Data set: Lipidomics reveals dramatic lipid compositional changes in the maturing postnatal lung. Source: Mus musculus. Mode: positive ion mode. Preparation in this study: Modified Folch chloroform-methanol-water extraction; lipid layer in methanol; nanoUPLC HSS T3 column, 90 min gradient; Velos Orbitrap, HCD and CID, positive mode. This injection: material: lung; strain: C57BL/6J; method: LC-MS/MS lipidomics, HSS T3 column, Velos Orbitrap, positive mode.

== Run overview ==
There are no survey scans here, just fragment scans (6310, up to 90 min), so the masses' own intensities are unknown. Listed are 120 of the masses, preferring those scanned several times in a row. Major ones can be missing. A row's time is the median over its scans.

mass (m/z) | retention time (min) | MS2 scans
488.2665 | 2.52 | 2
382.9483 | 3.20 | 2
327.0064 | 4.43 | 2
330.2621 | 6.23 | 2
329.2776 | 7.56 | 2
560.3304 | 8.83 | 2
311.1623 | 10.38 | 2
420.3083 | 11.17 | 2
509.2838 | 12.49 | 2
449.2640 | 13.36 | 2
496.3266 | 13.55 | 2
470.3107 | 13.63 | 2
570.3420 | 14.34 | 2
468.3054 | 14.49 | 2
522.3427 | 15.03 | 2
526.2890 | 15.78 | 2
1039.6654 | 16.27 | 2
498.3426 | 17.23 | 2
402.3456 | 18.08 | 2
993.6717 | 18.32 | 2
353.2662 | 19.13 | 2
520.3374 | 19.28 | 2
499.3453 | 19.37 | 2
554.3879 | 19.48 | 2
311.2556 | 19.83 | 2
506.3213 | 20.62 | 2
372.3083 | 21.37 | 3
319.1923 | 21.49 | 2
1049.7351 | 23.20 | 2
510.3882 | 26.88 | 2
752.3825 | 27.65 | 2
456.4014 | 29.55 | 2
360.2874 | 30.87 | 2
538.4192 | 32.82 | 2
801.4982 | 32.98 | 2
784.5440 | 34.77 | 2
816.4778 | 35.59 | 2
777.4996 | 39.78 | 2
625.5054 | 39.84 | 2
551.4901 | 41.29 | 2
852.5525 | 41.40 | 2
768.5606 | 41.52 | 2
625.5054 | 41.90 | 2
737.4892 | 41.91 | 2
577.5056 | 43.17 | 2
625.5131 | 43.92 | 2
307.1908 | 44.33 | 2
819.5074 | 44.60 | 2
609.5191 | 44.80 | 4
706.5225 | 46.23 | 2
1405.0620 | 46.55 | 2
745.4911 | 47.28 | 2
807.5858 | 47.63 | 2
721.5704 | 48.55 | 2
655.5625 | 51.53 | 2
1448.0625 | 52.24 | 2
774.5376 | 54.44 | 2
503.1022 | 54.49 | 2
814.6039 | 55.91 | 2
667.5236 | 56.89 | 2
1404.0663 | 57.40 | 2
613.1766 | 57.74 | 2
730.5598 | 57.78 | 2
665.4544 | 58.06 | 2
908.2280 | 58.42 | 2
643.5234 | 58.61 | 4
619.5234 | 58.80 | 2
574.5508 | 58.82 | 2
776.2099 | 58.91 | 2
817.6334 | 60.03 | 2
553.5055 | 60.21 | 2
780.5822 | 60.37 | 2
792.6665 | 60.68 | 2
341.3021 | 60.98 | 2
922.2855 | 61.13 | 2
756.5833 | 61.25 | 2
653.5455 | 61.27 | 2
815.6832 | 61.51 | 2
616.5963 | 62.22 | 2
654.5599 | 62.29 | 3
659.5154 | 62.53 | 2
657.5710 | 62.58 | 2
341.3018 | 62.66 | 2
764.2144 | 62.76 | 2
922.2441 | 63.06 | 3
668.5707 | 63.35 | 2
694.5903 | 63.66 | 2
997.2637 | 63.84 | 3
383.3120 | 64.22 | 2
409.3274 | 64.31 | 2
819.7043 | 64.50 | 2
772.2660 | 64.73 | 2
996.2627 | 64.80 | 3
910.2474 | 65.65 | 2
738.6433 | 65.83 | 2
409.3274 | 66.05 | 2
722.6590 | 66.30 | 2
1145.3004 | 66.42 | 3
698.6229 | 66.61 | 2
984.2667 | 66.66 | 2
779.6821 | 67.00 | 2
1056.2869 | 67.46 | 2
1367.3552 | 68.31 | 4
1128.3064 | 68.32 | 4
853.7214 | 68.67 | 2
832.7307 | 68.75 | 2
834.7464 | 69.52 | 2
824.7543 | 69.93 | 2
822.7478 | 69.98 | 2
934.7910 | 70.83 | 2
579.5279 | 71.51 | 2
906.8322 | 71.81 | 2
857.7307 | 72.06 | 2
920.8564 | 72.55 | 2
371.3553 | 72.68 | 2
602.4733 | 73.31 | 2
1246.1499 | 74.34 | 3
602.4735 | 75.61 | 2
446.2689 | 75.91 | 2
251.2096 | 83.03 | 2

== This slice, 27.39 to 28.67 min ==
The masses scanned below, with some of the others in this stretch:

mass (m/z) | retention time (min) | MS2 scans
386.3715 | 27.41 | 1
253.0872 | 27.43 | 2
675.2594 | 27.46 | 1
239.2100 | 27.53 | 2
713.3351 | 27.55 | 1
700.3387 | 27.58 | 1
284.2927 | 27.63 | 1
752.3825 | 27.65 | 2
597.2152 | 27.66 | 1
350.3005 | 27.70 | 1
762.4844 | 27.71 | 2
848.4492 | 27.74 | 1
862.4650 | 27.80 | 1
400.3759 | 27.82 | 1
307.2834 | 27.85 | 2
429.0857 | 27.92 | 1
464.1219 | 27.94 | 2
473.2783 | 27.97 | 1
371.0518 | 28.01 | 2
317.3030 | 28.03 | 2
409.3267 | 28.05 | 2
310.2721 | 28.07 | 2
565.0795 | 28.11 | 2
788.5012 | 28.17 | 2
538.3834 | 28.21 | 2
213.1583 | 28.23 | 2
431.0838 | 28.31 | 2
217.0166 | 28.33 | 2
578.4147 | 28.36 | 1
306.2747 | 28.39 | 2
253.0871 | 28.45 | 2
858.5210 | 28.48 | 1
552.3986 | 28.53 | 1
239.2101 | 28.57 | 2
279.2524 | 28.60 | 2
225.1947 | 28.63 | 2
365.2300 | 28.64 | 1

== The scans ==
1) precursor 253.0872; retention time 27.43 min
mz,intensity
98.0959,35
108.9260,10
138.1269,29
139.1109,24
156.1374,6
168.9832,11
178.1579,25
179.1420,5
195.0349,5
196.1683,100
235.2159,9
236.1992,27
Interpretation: Fragments with one fitting formula: 139.1109 C9H15O+. No formula scored well. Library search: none.

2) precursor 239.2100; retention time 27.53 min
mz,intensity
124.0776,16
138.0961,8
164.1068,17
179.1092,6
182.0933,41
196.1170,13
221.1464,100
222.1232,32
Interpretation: Ion formula C14H27N2O+; adduct and structure open. A better scan would help confirm this. Some main peaks are unassigned, so the spectrum may be mixed.

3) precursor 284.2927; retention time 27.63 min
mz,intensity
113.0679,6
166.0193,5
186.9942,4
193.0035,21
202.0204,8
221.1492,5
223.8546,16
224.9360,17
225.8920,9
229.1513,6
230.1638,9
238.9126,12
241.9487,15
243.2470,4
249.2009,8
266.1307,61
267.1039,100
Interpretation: Tentative composition C18H38NO+. Some main peaks are unassigned, so the spectrum may be mixed.

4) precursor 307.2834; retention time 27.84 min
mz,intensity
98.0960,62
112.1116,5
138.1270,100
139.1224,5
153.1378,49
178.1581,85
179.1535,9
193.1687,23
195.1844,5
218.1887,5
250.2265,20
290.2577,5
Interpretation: C18H35N4+; most likely C18H34N4 as [M+H]+. No structure assigned.
Annotated peaks:
98.0960 C6H12N+
112.1116 C7H14N+
138.1270 C9H16N+
139.1224 C8H15N2+
153.1378 C9H17N2+
178.1581 C12H20N+
179.1535 C11H19N2+
193.1687 C12H21N2+
195.1844 C12H23N2+
218.1887 C15H24N+ (loss of C3H11N3)
250.2265 C15H28N3+ (loss of C3H7N)
290.2577 C18H32N3+ (loss of NH3)
Possible structures for C18H34N4 [M+H]+ (probability):
CC1(C)CC(=NN=C2CC(C)(C)NC(C)(C)C2)CC(C)(C)N1 (0.22)
CCC1CC(=NN=C2CC(C)(C)NC(C)(C)C2)CC(C)(C)N1 (0.09)
other (0.69)

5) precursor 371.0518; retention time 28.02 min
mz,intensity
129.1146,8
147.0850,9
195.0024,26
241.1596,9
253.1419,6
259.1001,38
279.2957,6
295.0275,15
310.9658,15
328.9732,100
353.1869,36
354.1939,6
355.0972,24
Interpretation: Likely metal adduct ion. A better scan would help confirm this.

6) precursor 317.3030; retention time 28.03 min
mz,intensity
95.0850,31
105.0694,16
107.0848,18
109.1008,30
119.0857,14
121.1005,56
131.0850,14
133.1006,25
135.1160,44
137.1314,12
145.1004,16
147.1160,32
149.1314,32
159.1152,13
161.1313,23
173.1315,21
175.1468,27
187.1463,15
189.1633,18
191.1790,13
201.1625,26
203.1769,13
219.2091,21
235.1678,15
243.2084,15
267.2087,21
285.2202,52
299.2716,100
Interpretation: Tentative composition C19H41O3+. This spectrum alone may not be enough to confirm it.

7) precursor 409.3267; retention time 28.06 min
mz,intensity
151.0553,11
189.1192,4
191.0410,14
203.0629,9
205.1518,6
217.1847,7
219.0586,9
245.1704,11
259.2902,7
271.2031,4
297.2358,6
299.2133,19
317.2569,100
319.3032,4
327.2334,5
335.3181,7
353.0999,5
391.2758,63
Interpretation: Ion formula C25H45O4+; adduct and structure open. A better scan would help confirm this. Some main peaks are unassigned, so the spectrum may be mixed.

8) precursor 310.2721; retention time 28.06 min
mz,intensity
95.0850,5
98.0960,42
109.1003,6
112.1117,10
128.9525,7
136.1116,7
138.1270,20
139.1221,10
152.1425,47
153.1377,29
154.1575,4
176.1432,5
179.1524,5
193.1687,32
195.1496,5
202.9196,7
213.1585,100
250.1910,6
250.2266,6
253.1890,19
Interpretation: Tentative composition C19H36NO2+. A better scan would help confirm this.

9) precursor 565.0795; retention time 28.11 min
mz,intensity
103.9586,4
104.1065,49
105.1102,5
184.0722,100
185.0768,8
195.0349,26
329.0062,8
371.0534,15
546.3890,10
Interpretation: Tentative composition C16H27N2O16P2+. A better scan would help confirm this.
Annotated peaks:
104.1065 C5H14NO+
184.0722 C5H15NO4P+
Possible structures for C16H26N2O16P2 [M+H]+ (probability):
dTDP-D-glucose, Cc1cn(C2CC(O)C(COP(=O)(O)OP(=O)(O)OC3OC(CO)C(O)C(O)C3O)O2)c(=O)[nH]c1=O (0.23)
other (0.77)

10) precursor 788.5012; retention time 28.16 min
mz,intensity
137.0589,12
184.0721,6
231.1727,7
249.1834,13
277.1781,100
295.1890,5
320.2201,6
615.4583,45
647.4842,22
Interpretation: Tentative composition C41H75NO11P+.
Annotated peaks:
137.0589 C8H9O2+
184.0721 C5H15NO4P+
231.1727 C16H23O+
249.1834 C16H25O2+
277.1781 C17H25O3+
295.1890 C17H27O4+
320.2201 C19H30NO3+
647.4842 C39H67O7+

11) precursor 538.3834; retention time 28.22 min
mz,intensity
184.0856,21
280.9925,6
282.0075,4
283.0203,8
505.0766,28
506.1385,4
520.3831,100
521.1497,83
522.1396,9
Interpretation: Ion formula C27H57NO7P+; adduct and structure open. A better scan would help confirm this. Some main peaks are unassigned, so the spectrum may be mixed.

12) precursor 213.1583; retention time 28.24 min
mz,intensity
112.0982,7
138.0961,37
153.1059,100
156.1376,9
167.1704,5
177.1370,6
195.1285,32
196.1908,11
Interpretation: Ion formula C11H21N2O2+; adduct and structure open. A better scan would help confirm this. Some main peaks are unassigned, so the spectrum may be mixed.

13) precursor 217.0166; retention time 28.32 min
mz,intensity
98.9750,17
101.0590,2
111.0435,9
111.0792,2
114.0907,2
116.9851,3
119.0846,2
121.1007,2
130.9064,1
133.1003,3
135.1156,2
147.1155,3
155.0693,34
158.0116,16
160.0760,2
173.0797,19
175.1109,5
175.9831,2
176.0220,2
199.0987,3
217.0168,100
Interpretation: Fragments with one fitting formula: 111.0435 C6H7O2+. No formula scored well. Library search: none.

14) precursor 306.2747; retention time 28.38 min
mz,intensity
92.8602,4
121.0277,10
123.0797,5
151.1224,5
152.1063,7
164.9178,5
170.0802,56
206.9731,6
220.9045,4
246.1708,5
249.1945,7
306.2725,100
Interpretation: No formula scored well. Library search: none.

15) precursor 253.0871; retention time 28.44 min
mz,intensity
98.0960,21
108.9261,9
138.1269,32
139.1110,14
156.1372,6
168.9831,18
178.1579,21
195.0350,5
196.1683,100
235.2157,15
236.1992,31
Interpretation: Fragments with one fitting formula: 139.1110 C9H15O+. No formula scored well. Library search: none.

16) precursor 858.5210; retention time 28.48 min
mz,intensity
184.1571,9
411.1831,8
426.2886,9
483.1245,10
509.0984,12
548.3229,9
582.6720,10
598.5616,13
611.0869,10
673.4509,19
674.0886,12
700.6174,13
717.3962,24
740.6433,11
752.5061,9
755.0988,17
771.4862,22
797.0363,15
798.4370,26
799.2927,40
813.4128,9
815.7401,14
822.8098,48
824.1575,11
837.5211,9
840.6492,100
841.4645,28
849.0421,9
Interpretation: Ion formula C46H78NNaO10P+; adduct and structure open. A better scan would help confirm this. Some main peaks are unassigned, so the spectrum may be mixed.

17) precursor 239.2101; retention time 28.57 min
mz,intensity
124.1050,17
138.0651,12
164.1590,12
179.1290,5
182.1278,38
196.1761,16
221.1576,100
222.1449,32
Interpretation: Ion formula C14H27N2O+; adduct and structure open. A better scan would help confirm this. Some main peaks are unassigned, so the spectrum may be mixed.

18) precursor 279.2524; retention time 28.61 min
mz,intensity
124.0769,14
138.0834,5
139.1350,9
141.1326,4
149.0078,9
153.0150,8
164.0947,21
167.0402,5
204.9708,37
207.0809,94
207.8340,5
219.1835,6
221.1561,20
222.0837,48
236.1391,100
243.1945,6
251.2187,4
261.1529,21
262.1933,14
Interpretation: Tentative composition C16H31N4+. A better scan would help confirm this. Some main peaks are unassigned, so the spectrum may be mixed.

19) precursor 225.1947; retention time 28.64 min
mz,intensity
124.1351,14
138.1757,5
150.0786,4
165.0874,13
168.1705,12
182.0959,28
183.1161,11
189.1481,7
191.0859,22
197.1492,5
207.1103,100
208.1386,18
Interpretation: Ion formula C13H25N2O+; adduct and structure open. A better scan would help confirm this. Some main peaks are unassigned, so the spectrum may be mixed.

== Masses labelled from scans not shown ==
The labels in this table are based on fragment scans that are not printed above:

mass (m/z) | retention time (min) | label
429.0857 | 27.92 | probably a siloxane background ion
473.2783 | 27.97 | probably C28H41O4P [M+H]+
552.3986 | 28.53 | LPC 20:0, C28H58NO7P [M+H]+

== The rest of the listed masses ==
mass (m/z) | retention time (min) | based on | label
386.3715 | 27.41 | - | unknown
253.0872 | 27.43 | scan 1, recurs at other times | unknown (perhaps background, or a peak's tail)
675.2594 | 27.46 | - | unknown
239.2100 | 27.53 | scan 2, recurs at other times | probably C14H27N2O+ (the spectrum may be mixed) (perhaps background, or a peak's tail)
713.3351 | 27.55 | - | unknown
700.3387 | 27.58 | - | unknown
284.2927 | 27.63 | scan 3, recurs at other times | tentatively C18H38NO+ (the spectrum may be mixed) (perhaps background, or a peak's tail)
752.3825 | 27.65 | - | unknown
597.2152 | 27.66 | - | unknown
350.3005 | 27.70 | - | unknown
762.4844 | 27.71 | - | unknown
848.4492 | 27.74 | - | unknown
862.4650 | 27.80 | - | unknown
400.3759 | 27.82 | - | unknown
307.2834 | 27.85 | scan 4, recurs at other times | probably C18H34N4 [M+H]+ (perhaps background, or a peak's tail)
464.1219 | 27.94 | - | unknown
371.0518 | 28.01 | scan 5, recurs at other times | probably a metal adduct ion (perhaps background, or a peak's tail)
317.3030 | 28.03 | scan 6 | tentatively C19H41O3+
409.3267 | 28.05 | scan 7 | probably C25H45O4+ (the spectrum may be mixed)
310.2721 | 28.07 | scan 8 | tentatively C19H36NO2+
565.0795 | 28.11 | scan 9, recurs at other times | tentatively C16H27N2O16P2+ (perhaps background, or a peak's tail)
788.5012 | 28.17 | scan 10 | tentatively C41H75NO11P+
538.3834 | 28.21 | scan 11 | probably C27H57NO7P+ (the spectrum may be mixed)
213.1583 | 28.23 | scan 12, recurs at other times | probably C11H21N2O2+ (the spectrum may be mixed) (perhaps background, or a peak's tail)
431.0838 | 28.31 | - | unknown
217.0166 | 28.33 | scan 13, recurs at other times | unknown (perhaps background, or a peak's tail)
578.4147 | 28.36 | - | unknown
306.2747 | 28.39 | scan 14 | unknown
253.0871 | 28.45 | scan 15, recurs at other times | unknown (perhaps background, or a peak's tail)
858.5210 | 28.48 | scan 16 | probably C46H78NNaO10P+ (the spectrum may be mixed)
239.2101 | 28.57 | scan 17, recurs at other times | probably C14H27N2O+ (the spectrum may be mixed) (perhaps background, or a peak's tail)
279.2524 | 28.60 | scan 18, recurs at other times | tentatively C16H31N4+ (the spectrum may be mixed) (perhaps background, or a peak's tail)
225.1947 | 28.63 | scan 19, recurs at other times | probably C13H25N2O+ (the spectrum may be mixed) (perhaps background, or a peak's tail)
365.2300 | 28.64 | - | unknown